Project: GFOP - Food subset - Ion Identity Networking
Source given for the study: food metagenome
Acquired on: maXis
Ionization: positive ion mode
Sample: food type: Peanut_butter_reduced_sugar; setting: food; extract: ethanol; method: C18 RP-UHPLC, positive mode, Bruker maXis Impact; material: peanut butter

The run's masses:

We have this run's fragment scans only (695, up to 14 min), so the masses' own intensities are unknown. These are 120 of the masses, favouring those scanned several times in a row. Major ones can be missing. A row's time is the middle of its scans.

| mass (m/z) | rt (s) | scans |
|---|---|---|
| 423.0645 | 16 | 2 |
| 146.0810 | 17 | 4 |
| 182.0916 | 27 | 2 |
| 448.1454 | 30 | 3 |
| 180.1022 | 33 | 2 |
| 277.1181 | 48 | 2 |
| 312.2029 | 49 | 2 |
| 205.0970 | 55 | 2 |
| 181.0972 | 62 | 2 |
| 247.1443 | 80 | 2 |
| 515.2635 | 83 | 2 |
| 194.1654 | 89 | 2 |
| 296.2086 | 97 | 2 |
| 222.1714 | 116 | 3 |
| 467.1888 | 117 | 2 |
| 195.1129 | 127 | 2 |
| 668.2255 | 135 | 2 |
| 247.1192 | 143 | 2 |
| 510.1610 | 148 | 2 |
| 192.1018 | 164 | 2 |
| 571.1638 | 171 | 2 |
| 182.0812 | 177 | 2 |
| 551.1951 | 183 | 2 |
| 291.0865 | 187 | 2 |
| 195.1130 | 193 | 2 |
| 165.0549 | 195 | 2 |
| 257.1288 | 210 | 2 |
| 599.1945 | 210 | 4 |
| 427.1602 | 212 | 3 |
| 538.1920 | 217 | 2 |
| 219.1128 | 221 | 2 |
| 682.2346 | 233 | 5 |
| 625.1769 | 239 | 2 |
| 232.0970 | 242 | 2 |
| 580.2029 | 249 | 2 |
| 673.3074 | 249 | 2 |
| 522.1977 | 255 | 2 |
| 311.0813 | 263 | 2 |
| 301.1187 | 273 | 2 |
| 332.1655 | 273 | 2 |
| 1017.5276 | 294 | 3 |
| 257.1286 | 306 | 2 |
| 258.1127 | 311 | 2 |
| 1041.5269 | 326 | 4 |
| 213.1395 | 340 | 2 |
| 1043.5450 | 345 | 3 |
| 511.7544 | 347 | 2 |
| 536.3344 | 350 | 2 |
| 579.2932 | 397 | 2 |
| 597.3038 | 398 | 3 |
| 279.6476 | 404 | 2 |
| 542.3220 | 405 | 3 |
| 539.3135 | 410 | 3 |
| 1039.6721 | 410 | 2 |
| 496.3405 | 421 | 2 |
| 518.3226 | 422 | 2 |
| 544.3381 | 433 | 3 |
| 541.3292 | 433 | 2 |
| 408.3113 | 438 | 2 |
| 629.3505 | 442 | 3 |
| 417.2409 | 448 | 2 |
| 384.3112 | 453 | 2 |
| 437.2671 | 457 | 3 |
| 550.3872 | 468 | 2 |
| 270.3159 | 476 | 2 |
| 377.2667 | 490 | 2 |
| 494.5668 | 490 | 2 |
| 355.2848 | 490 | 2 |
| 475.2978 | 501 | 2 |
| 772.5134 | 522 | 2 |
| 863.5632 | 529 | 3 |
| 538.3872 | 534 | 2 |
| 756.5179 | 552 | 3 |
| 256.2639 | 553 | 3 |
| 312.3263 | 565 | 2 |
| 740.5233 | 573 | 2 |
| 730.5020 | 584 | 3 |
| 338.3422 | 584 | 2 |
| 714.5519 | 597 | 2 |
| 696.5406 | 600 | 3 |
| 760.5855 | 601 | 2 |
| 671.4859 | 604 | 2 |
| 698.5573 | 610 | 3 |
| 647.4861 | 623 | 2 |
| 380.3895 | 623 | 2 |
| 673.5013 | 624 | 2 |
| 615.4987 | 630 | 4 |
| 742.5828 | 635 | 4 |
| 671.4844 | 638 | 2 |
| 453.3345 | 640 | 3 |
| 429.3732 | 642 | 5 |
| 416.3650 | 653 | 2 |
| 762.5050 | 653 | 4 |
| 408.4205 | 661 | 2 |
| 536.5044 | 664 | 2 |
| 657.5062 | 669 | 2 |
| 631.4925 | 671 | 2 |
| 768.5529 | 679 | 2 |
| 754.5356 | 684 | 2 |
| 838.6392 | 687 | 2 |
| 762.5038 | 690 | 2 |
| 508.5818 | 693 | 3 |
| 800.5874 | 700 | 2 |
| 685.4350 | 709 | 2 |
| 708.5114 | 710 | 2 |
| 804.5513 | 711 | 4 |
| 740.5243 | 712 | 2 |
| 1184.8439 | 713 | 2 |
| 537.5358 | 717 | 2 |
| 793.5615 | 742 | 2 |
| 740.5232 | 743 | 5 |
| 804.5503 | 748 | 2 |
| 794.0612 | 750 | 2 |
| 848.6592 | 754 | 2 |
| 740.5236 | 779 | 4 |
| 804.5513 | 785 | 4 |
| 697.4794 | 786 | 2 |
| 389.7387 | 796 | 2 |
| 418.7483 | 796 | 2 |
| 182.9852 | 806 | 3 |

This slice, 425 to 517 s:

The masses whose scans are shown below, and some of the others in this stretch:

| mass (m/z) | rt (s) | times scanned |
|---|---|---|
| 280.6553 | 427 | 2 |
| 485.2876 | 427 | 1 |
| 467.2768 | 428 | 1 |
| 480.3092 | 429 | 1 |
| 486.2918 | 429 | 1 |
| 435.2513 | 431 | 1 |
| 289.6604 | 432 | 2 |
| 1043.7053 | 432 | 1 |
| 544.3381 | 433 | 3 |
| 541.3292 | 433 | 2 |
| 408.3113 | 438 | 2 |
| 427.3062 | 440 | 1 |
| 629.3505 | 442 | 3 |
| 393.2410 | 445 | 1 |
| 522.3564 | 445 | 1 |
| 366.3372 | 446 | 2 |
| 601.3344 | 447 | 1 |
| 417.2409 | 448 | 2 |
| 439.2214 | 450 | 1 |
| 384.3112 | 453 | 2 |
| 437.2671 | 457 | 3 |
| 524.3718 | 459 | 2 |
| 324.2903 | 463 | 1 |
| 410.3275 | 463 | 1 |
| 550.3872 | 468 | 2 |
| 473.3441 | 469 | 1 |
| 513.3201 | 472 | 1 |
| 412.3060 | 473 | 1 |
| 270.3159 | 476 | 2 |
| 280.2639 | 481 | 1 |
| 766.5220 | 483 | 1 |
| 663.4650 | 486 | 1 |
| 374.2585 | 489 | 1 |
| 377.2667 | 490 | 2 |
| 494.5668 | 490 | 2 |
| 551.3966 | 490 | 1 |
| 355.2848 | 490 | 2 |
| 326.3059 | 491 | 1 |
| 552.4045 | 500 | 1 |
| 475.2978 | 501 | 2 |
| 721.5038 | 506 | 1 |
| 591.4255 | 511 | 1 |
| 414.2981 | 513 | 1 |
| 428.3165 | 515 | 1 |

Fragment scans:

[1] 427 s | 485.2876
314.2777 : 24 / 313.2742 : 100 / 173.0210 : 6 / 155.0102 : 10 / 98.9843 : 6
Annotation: Fragment formulas: 313.2742 C19H37O3+, 173.0210 C3H10O6P+, 155.0102 C3H8O5P+. Lipid LPG 16:0 (C22H45O9P, [M+H]+), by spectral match. The spectrum gives chain length, not branching or attachment site. Belongs to lysophosphatidylglycerol.

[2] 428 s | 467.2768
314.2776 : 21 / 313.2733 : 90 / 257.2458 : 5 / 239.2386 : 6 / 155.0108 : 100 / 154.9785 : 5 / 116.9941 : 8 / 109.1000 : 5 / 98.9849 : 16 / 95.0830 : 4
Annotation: Elutes with scan 1, and the two masses fit one molecule, C22H45O9P, as [M+H]+ there and [M+H-H2O]+ here. So this ion is probably C22H44O8P+.

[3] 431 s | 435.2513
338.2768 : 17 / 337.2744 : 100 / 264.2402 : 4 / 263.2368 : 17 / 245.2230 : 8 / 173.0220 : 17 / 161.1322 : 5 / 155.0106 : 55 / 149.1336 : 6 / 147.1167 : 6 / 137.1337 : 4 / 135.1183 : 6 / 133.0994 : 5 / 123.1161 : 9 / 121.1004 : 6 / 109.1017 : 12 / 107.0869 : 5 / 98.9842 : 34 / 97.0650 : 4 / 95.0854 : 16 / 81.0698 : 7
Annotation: Neutral losses: H3PO4 to 337.2744. A weak lead: LPA 18:2, C21H39O7P, [M+H]+. (p = 0.58)

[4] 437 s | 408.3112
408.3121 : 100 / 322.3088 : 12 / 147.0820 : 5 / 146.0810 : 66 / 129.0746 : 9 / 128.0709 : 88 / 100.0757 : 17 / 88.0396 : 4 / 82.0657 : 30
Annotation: Likely formula C24H41NO4 ([M+H]+, ion C24H42NO4+). (p = 0.95). Likely class: Carboxylic acids and derivatives.
Candidates for C24H41NO4 [M+H]+, with the chance of each: CCCCCC=CCC=CCCCCCCCC(=O)OC1CC(C(=O)O)N(C)C1 (in silico) (12%); none of these (88%)

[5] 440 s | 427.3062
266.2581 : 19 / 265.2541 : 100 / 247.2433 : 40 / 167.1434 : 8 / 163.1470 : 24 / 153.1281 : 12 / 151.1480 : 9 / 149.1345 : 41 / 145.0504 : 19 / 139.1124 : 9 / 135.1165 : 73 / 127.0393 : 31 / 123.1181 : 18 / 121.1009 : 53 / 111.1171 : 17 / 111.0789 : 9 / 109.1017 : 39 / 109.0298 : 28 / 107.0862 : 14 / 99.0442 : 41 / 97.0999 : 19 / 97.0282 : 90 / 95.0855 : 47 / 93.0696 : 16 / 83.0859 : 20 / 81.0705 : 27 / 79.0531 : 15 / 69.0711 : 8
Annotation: Neutral losses: C6H12O6 to 247.2433. Assigned ions: 135.1165 C10H15+, 97.0282 C5H5O2+. Best ion formula, uncertain: C24H43O6+. (p = 0.89)

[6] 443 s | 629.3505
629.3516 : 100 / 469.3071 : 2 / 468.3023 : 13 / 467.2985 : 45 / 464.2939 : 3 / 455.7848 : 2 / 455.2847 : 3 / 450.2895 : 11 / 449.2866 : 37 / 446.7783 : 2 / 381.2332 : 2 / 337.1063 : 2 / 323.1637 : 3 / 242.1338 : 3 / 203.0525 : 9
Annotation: Neutral losses: C6H12O6 to 449.2866. Likely formula C30H54O12 ([M+Na]+, ion C30H54NaO12+). (p = 0.89).
Candidates for C30H54O12 [M+Na]+, with the chance of each: CCCCCCCCC=CCCCCCCCC(=O)OCC1OC(CO)(OC2OC(CO)C(O)C(O)C2O)C(O)C1O (8%); CCCCCCCCC=CCCCCCCCC(=O)OC1C(O)C(CO)OC1(CO)OC1OC(CO)C(O)C(O)C1O (7%); CCCCCCCCC=CCCCCCCCC(=O)OCC1OC(OC2OC(CO)C(O)C(O)C2O)C(O)C(O)C1O (6%); CCCCCCCCC=CCCCCCCCC(=O)OCC1(OC2OC(CO)C(O)C(O)C2O)OC(CO)C(O)C1O (3%); none of these (76%)

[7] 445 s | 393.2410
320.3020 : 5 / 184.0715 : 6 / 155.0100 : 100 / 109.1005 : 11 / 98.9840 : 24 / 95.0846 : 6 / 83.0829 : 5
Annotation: Ion formula C19H38O6P+; adduct and structure open. (p = 0.99) Likely class: Glycerophospholipids.

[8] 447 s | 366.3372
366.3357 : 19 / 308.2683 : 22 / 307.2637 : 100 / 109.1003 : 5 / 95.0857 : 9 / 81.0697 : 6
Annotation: Fragment formulas: 307.2637 C20H35O2+, 109.1003 C8H13+, 95.0857 C7H11+, 81.0697 C6H9+. Likely formula C23H44NO2 ([M]+, ion C23H44NO2+). (p = 0.91)

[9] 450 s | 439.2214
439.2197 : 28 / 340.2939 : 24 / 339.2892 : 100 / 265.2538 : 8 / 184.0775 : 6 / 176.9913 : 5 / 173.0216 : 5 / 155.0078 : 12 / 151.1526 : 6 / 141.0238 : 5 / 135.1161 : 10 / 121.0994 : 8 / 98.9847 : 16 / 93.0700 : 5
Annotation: Low-mass fragments fit 135.1161 C10H15+, 93.0700 C7H9+. No confident formula. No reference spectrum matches.

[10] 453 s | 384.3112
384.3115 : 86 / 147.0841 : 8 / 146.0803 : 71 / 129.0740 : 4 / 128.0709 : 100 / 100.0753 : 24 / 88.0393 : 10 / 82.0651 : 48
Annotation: Ion formula C22H42NO4+; adduct and structure open. (p = 1.00) Likely class: Carboxylic acids and derivatives.

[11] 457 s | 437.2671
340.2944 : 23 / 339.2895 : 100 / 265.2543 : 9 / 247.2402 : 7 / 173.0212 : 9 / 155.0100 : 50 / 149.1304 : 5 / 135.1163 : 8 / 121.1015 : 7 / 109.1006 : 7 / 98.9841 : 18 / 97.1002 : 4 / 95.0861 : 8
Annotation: The precursor loses H3O4P (phosphoric acid) to 339.2895. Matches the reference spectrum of LPA 18:1: C21H41O7P, ion [M+H]+. The chain is known only by its carbons and double bonds. Compound class: lysophosphatidic acid.

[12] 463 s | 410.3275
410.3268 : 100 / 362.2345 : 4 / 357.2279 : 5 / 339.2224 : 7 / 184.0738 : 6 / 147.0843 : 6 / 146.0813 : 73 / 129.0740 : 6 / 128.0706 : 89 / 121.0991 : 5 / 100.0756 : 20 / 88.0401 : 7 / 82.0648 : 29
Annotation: Low-mass fragments fit 146.0813 C6H12NO3+, 128.0706 C6H10NO2+, 100.0756 C5H10NO+, 82.0648 C5H8N+. Formula candidates: C24H44NO4+, score 0.77. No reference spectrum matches.

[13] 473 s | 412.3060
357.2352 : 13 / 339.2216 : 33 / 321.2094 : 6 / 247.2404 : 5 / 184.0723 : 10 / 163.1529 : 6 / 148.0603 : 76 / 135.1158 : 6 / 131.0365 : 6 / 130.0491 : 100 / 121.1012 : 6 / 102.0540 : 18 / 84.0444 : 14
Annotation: Assigned product ions: 148.0603 C5H10NO4+, 130.0491 C5H8NO3+, 102.0540 C4H8NO2+, 84.0444 C4H6NO+. A weak lead: FA 18:1 amide of glutamic acid, C23H41NO5, [M+H]+. (p = 0.52)

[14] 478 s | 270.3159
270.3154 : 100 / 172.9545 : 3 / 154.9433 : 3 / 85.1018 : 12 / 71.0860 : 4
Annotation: Ion formula C18H40N+; adduct and structure open. (p = 1.00) Likely class: Organonitrogen compounds.

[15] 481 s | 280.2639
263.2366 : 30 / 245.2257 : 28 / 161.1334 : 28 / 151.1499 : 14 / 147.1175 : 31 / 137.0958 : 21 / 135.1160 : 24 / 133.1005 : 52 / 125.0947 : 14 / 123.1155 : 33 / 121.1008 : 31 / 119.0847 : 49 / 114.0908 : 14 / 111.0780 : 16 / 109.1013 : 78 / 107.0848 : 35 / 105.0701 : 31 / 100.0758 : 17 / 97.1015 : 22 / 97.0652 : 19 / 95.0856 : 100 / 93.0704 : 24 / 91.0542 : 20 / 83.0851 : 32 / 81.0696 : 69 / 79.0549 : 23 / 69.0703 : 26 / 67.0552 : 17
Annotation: Neutral losses: NH3 to 263.2366, H2O + NH3 to 245.2257. A weak lead: FA 18:2 amide, C18H33NO, [M+H]+. (p = 0.65)

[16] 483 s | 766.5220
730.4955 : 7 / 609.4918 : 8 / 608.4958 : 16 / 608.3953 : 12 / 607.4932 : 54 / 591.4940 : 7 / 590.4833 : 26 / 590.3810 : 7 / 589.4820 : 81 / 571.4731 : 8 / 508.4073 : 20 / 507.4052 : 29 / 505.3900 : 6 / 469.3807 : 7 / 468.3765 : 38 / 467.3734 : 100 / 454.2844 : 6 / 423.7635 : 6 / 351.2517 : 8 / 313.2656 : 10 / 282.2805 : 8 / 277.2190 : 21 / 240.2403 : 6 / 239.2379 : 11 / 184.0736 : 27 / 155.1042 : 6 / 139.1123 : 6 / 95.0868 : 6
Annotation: Best ion formula, uncertain: C39H77NO11P+. (p = 0.54)

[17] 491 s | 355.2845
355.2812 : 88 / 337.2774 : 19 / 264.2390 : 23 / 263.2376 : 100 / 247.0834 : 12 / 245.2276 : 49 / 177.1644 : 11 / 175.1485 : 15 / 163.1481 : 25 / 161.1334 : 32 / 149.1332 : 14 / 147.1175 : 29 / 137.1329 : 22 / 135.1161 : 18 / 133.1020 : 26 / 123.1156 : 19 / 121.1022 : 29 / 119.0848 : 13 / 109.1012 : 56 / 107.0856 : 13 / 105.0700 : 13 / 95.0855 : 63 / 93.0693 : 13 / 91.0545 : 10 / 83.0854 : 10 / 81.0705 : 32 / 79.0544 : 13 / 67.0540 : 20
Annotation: Tentative: MG 18:2 (C21H38O4, [M+H]+). Compound class: monoacylglycerol.

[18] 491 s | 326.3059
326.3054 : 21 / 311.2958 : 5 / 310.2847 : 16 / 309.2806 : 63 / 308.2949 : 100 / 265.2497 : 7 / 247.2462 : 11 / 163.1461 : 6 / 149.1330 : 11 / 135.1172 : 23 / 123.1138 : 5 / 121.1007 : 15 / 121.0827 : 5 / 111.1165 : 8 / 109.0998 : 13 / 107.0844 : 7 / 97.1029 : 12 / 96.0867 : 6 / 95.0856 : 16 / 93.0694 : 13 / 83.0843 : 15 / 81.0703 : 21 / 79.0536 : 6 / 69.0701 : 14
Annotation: Neutral losses: H2O to 308.2949. A weak lead: NAE 18:1, C20H39NO2, [M+H]+. (p = 0.52)

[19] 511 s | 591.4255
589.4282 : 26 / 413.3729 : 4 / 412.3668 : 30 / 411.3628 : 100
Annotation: Likely formula C35H58O7 ([M+H]+, ion C35H59O7+). (p = 0.95).
Candidates for C35H58O7 [M+H]+, with the chance of each: CCC(CCC(C)C1CCC2C3C(=O)C=C4CC(OC5OC(CO)C(O)C(O)C5O)CCC4(C)C3CCC12C)C(C)C (47%); none of these (53%)

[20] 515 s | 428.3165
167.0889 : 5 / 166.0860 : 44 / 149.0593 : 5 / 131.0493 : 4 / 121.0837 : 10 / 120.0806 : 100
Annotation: Assigned product ions: 166.0860 C9H12NO2+, 149.0593 C9H9O2+, 131.0493 C9H7O+, 120.0806 C8H10N+. A weak lead: FA 18:2 amide of phenylalanine, C27H41NO3, [M+H]+. (p = 0.68)

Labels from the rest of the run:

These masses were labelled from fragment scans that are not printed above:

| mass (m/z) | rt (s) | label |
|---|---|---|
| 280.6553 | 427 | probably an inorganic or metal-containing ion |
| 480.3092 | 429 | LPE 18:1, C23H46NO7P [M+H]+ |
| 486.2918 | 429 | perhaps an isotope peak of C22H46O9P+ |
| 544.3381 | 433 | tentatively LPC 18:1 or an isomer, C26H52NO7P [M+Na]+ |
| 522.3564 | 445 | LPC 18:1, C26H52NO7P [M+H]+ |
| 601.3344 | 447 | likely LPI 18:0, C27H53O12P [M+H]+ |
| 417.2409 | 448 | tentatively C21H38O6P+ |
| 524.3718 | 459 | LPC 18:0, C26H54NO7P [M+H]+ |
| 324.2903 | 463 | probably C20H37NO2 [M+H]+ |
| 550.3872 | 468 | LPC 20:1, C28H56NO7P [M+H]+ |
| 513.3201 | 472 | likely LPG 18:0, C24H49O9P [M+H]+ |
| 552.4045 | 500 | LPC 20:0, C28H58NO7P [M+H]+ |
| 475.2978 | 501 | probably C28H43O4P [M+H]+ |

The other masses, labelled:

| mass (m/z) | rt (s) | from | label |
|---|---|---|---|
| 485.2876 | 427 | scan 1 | putatively LPG 16:0, C22H45O9P [M+H]+ |
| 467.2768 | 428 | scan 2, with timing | probably [M+H-H2O]+ of the molecule that gives 485.2876 (putatively LPG 16:0) |
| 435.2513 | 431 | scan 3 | tentatively LPA 18:2, C21H39O7P [M+H]+ |
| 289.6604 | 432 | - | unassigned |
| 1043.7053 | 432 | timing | probably [2M+H]+ of the molecule that gives 544.3381 (tentatively LPC 18:1 or an isomer) |
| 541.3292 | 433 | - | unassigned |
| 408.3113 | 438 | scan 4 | probably C24H41NO4 [M+H]+ |
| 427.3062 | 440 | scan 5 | tentatively C24H43O6+ |
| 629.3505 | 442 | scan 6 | probably C30H54O12 [M+Na]+ |
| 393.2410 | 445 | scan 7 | C19H38O6P+ |
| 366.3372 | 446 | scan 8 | probably C23H44NO2 [M]+ |
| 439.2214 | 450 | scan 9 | unassigned |
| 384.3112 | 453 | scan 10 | C22H42NO4+ |
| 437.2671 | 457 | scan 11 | putatively LPA 18:1, C21H41O7P [M+H]+ |
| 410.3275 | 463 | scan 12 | unassigned |
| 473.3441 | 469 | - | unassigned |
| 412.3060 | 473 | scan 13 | tentatively FA 18:1 amide of glutamic acid, C23H41NO5 [M+H]+ |
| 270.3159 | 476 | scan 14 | C18H40N+ |
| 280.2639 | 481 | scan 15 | tentatively FA 18:2 amide, C18H33NO [M+H]+ |
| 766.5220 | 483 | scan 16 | tentatively C39H77NO11P+ |
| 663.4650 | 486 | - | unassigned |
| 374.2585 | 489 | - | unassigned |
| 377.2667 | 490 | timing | probably [M+Na]+ of the molecule that gives 355.2848 (tentatively MG 18:2 or an isomer) |
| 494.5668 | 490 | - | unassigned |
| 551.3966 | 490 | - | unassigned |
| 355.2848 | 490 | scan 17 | tentatively MG 18:2 or an isomer, C21H38O4 [M+H]+ |
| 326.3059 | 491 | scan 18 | tentatively NAE 18:1, C20H39NO2 [M+H]+ |
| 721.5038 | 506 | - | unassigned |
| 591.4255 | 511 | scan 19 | probably C35H58O7 [M+H]+ |
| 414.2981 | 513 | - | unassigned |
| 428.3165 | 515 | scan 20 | tentatively FA 18:2 amide of phenylalanine, C27H41NO3 [M+H]+ |

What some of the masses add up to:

- At 427 s, 2 masses probably come from one molecule, putatively LPG 16:0 (C22H45O9P): 485.2876 [M+H]+ and 467.2768 [M+H-H2O]+.
- At 433 s, 2 masses probably come from one molecule, tentatively LPC 18:1 or an isomer (C26H52NO7P): 544.3381 [M+Na]+ and 1043.7053 [2M+H]+.
- At 490 s, 2 masses probably come from one molecule, tentatively MG 18:2 or an isomer (C21H38O4): 355.2848 [M+H]+ and 377.2667 [M+Na]+.